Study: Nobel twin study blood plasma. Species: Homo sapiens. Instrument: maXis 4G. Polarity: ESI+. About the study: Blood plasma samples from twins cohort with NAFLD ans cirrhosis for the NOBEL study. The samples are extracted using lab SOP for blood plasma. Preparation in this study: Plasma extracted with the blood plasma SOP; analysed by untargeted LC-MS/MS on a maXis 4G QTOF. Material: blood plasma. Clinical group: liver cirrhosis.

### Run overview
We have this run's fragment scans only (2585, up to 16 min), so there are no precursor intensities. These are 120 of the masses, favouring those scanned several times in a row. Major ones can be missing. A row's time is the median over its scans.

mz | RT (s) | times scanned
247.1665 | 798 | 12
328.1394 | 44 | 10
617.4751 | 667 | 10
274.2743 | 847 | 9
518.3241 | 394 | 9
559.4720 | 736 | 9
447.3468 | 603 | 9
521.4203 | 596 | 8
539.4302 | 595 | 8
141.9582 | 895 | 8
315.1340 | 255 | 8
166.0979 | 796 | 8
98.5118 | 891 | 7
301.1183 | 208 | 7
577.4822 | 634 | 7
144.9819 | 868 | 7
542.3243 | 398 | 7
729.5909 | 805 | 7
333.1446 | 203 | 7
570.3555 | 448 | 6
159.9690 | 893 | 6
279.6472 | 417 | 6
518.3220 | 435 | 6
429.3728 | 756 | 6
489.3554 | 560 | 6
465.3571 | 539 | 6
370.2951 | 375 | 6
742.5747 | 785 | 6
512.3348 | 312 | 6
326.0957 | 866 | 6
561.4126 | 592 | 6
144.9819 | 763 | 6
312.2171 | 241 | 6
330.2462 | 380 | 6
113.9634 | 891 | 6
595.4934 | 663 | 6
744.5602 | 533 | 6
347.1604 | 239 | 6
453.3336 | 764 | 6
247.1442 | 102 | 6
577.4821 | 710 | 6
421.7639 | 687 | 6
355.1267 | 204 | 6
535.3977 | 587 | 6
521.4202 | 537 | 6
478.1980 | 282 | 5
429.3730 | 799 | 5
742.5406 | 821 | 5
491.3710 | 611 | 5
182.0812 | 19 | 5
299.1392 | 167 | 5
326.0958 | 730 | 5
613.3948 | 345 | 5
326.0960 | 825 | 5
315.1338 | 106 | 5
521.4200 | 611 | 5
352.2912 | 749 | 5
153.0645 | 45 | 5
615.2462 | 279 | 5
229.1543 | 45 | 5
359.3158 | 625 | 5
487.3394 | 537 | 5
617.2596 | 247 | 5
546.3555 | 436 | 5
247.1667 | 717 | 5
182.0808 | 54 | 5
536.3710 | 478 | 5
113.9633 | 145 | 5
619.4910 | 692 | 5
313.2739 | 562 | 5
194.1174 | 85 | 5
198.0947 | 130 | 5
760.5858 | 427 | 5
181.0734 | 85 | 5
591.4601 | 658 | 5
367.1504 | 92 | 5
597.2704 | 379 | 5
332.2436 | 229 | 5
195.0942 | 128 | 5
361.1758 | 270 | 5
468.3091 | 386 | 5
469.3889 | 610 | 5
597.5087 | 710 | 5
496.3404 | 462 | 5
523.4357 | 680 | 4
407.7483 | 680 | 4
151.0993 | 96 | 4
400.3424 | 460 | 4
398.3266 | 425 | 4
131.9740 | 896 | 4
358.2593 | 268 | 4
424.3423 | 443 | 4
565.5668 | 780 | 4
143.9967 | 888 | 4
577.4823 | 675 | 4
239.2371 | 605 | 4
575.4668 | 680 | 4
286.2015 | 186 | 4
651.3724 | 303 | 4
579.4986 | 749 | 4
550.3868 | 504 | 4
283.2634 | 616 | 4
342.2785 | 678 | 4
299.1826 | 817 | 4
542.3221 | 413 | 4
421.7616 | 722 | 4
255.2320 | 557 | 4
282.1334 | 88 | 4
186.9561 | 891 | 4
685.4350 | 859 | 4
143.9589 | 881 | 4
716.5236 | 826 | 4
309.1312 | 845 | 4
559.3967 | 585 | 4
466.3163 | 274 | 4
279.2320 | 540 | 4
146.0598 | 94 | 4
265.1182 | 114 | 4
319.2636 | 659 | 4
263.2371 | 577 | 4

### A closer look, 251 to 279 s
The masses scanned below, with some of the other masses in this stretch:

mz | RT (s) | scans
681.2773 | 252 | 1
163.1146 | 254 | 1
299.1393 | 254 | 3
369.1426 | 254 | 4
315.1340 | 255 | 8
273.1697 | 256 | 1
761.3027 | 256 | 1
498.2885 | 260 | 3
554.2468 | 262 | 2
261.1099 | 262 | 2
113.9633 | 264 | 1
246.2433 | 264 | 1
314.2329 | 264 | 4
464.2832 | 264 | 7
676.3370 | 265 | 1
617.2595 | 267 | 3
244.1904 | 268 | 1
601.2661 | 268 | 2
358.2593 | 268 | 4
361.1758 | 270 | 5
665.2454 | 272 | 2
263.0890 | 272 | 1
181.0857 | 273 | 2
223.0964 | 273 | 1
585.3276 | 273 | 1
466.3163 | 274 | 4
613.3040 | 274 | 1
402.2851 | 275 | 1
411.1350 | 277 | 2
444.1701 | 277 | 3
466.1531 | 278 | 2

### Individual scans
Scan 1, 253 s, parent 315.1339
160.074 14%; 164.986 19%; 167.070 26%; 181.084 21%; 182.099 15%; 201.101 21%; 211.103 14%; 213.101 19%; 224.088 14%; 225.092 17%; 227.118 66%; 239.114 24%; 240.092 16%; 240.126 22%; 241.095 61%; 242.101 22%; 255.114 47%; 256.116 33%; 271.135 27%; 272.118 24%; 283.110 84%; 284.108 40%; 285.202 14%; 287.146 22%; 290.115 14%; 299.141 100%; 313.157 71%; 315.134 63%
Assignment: Ion C17H19N2O4+, likely [M+H]+ of C17H18N2O4; structure open.

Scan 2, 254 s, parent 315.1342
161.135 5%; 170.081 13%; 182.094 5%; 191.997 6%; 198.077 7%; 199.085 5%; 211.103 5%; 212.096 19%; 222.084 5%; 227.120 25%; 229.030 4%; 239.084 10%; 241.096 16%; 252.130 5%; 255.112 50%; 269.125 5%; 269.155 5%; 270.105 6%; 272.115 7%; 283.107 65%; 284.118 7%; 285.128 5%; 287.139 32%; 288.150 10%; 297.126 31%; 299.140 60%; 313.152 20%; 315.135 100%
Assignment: Ion C17H19N2O4+, likely [M+H]+ of C17H18N2O4; structure open.

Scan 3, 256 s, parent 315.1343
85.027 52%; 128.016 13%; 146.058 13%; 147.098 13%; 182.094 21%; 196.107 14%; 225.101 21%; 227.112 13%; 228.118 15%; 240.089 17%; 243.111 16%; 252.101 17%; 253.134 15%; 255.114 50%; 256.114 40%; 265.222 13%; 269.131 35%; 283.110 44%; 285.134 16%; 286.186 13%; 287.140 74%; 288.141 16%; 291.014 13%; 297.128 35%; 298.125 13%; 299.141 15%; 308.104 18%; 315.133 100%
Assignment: Ion C17H19N2O4+, likely [M+H]+ of C17H18N2O4; structure open.

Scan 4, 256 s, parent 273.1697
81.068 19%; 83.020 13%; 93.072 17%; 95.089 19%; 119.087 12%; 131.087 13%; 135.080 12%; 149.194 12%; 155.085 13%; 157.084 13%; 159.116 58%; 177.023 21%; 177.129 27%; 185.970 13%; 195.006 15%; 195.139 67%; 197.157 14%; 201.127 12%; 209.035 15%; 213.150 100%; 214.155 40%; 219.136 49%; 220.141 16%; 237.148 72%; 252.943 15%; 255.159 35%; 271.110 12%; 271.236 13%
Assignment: Tentative composition C14H25O5+. This spectrum alone may not be enough to confirm it.

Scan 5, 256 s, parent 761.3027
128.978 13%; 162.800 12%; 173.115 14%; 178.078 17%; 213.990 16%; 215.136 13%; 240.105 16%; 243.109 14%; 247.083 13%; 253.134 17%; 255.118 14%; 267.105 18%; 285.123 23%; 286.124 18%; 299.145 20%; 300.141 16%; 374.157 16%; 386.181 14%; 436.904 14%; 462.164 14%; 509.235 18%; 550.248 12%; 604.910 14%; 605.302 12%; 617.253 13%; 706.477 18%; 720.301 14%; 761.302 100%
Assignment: Tentative composition C39H45N4O12+. (p = 0.59).
Candidates for C39H44N4O12 [M+H]+, with the chance of each:
  Bilirubin glucuronide, C=CC1=C(C)C(=Cc2[nH]c(Cc3[nH]c(C=C4NC(=O)C(C)=C4C=C)c(C)c3CCC(=O)O)c(CCC(=O)OC3OC(C(=O)O)C(O)C(O)C3O)c2C)NC1=O: 0.05
  mono(glucosyluronic acid)bilirubin, C=CC1=C(C)C(=Cc2[nH]c(Cc3[nH]c(C=C4NC(=O)C(C)=C4C=C)c(C)c3CCC(=O)OC3OC(C(=O)O)C(O)C(O)C3O)c(CCC(=O)O)c2C)NC1=O: 0.04
  C=CC1=C(C)C(=CC2=NC(Cc3[nH]c(C=C4NC(=O)C(C)=C4C=C)c(C)c3CCC(=O)OC3OC(C(=O)O)C(O)C(O)C3O)C(CCC(=O)O)=C2C)NC1=O: 0.04
  none of these: 0.87
Peaks:
  m/z 178.078 C14H10+•
  m/z 243.109 C9H15N4O4+
  m/z 247.083 C11H11N4O3+
  m/z 253.134 C16H17N2O+
  m/z 255.118 C8H19N2O7+
  m/z 285.123 C16H17N2O3+
  m/z 286.124 C8H20N3O8+
  m/z 299.145 C10H23N2O8+
  m/z 300.141 C9H22N3O8+
  m/z 386.181 C18H28NO8+
  m/z 462.164 C22H26N2O9+•
  m/z 550.248 C37H32N3O2+
  m/z 617.253 C37H35N3O6+•
  m/z 720.301 C37H44N4O11+•
  m/z 761.302 C39H45N4O12+ (precursor)

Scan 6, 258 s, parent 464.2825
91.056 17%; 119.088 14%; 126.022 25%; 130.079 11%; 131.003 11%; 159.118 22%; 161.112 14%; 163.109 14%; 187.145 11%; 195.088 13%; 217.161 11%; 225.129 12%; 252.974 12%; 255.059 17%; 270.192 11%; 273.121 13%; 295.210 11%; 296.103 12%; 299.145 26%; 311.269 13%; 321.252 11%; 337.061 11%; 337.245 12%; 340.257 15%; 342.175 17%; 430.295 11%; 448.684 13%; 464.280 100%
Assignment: Ion formula C26H42NO4S+; adduct and structure open. A better scan would help confirm this.

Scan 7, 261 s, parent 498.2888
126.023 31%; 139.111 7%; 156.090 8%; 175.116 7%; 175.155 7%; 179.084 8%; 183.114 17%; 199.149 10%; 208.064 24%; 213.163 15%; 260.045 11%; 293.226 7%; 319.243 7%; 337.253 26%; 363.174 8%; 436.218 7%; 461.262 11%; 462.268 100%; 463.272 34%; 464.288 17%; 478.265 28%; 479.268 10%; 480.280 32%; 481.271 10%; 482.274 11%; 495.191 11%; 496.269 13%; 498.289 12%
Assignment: Ion C26H44NO6S+, likely [M+H]+ of C26H43NO6S; structure open.

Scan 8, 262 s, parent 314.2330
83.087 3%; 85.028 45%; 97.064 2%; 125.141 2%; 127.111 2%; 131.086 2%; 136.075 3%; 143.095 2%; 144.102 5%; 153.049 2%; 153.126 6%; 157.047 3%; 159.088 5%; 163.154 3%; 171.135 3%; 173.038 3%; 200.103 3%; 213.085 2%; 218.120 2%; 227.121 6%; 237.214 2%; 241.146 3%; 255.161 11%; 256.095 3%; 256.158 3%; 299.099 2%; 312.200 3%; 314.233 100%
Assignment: Ion formula C17H32NO4+; adduct and structure open. (p = 0.96). Likely class: Fatty Acyls.
Peaks:
  m/z 85.028 C4H5O2+
  m/z 97.064 C6H9O+
  m/z 127.111 C8H15O+
  m/z 131.086 C10H11+
  m/z 136.075 C8H10NO+
  m/z 144.102 C7H14NO2+
  m/z 153.126 C10H17O+
  m/z 314.233 C17H32NO4+ (precursor)

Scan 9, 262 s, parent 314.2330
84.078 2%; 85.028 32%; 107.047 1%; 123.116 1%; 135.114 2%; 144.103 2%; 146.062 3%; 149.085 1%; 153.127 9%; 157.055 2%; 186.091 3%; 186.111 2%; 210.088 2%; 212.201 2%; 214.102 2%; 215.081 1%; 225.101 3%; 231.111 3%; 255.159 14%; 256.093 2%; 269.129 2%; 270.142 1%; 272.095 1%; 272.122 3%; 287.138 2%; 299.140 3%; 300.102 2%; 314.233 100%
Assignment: Fragments are those of a acylcarnitine. Mass fits CAR 10:1, C17H31NO4, as [M+H]+.
Peaks:
  m/z 85.028 C4H5O2+
  m/z 123.116 C9H15+
  m/z 153.127 C10H17O+
  m/z 212.201 C13H26NO+
  m/z 255.159 C14H23O4+ (C3H9N lost)
  m/z 314.233 C17H32NO4+ (precursor)

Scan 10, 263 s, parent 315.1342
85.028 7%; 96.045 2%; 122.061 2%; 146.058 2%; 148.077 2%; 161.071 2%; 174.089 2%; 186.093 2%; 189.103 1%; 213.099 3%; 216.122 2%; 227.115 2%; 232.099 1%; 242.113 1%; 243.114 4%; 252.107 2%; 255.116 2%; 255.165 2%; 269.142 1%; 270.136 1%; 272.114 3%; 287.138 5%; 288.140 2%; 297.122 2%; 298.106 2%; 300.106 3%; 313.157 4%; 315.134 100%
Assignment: Ion C17H19N2O4+, likely [M+H]+ of C17H18N2O4; structure open.

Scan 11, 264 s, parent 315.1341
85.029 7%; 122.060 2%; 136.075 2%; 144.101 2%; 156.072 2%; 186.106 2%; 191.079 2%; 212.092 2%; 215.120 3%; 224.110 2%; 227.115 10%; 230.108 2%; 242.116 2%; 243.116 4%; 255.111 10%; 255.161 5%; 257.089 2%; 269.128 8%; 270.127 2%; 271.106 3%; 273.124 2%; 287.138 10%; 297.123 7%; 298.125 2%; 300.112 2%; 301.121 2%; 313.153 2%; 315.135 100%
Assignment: Ion C17H19N2O4+, likely [M+H]+ of C17H18N2O4; structure open.

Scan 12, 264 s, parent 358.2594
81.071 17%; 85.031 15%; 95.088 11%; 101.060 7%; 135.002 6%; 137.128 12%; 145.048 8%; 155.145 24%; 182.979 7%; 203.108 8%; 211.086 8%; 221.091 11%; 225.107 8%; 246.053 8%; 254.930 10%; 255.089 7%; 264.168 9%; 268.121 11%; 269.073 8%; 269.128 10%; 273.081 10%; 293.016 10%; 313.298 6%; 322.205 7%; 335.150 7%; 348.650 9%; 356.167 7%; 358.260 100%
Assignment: Tentative composition C19H36NO5+. A better scan would help confirm this.

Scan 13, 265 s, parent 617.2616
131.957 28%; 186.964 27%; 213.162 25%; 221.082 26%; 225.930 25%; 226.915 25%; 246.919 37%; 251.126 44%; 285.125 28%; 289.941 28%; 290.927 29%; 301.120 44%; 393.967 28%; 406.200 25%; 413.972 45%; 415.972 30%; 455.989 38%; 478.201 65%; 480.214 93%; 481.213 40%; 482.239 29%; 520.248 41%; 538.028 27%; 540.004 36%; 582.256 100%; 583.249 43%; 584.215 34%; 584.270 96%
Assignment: Tentative composition C33H37N4O8+. A better scan would help confirm this.

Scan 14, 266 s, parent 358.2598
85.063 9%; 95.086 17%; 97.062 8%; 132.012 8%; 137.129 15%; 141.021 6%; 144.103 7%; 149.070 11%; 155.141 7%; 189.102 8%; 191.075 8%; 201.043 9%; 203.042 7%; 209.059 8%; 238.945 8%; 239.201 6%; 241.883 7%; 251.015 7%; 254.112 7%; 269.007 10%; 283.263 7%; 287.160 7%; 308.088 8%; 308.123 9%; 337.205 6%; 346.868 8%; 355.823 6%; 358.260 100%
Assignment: Tentative composition C19H36NO5+. A better scan would help confirm this.

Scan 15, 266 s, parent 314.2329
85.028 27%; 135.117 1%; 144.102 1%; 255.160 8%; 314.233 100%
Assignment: [M+H]+ of CAR 10:1, C17H31NO4 (rule-based lipid annotation).
Peaks:
  m/z 85.028 C4H5O2+
  m/z 135.117 C10H15+
  m/z 144.102 C7H14NO2+
  m/z 314.233 C17H32NO4+ (precursor)

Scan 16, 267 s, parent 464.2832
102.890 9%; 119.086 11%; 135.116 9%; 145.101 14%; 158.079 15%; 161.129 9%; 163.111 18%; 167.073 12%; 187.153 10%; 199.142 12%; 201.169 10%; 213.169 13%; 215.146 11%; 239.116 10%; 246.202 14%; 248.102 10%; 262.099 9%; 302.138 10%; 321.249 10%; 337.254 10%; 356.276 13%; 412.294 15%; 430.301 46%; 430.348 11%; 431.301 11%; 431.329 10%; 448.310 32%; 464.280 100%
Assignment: Fragments with one fitting formula: 163.111 C11H15O+, 119.086 C9H11+. Formula: undetermined. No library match.

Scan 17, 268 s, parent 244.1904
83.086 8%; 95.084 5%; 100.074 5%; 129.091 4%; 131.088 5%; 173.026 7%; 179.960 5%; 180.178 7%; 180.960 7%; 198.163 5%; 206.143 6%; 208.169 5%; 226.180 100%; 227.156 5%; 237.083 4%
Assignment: Ion C13H26NO3+, likely [M+H]+ of C13H25NO3; structure open. (p = 0.91).
Candidates for C13H25NO3 [M+H]+, with the chance of each:
  N-Undecanoylglycine, CCCCCCCCCCC(=O)NCC(=O)O: 0.21
  none of these: 0.79
Peaks:
  m/z 83.086 C6H11+
  m/z 129.091 C7H13O2+
  m/z 208.169 C13H22NO+ (2 H2O lost)
  m/z 226.180 C13H24NO2+ (H2O lost)

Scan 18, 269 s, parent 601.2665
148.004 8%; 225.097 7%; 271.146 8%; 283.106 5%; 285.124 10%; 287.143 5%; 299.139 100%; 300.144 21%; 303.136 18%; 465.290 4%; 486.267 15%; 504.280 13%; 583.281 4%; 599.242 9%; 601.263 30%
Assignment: Ion C33H37N4O7+, likely [M+H]+ of C33H36N4O7; structure open. (p = 0.76). Likely class: Tetrapyrroles and derivatives. A better scan would help confirm this.
Peaks:
  m/z 225.097 C8H17O7+
  m/z 287.143 C21H19O+
  m/z 299.139 C17H19N2O3+
  m/z 303.136 C19H17N3O+•
  m/z 465.290 C32H37N2O+
  m/z 601.263 C33H37N4O7+ (precursor)

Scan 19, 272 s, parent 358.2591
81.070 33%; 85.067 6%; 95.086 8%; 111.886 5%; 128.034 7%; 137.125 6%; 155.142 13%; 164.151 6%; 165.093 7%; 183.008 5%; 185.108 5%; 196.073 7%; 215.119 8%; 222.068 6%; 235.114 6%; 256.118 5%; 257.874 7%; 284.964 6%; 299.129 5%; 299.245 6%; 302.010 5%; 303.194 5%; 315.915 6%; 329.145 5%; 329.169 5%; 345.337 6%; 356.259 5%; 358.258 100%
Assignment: Tentative composition C19H36NO5+. A better scan would help confirm this.

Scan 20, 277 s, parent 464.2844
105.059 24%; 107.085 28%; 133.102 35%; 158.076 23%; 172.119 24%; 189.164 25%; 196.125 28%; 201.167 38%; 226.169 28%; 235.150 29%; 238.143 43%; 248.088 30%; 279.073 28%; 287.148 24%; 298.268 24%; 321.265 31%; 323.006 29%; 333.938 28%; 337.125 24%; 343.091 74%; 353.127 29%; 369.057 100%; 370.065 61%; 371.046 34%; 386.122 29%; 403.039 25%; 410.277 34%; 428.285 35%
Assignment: Fragments with one fitting formula: 172.119 C6H14N5O+, 107.085 C8H11+. Formula: undetermined. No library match.

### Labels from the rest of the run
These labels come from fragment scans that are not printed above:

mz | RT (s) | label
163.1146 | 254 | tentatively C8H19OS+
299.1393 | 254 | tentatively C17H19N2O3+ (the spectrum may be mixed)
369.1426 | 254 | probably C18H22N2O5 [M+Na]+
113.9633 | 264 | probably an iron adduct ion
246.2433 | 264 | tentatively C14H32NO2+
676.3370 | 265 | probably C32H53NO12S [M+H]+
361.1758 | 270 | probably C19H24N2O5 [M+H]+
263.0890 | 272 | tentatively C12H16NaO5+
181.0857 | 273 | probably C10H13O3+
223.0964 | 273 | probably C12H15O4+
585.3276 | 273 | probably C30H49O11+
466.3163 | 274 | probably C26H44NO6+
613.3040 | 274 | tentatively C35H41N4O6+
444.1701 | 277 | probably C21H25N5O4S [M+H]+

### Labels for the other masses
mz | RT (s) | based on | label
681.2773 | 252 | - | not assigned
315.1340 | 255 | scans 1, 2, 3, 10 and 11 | probably C17H18N2O4 [M+H]+
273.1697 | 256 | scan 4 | tentatively C14H25O5+
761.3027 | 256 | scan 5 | tentatively C39H45N4O12+
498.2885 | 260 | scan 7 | probably C26H43NO6S [M+H]+
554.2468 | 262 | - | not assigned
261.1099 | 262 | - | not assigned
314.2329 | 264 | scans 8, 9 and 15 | CAR 10:1, C17H31NO4 [M+H]+
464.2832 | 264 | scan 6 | probably C26H42NO4S+
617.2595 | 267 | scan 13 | tentatively C33H37N4O8+
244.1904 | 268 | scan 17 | probably C13H25NO3 [M+H]+
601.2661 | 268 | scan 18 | probably C33H36N4O7 [M+H]+
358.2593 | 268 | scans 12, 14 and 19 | tentatively C19H36NO5+
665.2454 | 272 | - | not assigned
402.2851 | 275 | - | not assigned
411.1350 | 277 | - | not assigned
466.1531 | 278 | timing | probably [M+Na]+ of the molecule that gives 444.1701 (C21H25N5O4S)

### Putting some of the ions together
- At 277 s, 2 masses probably come from one molecule, C21H25N5O4S: 444.1701 [M+H]+ and 466.1531 [M+Na]+.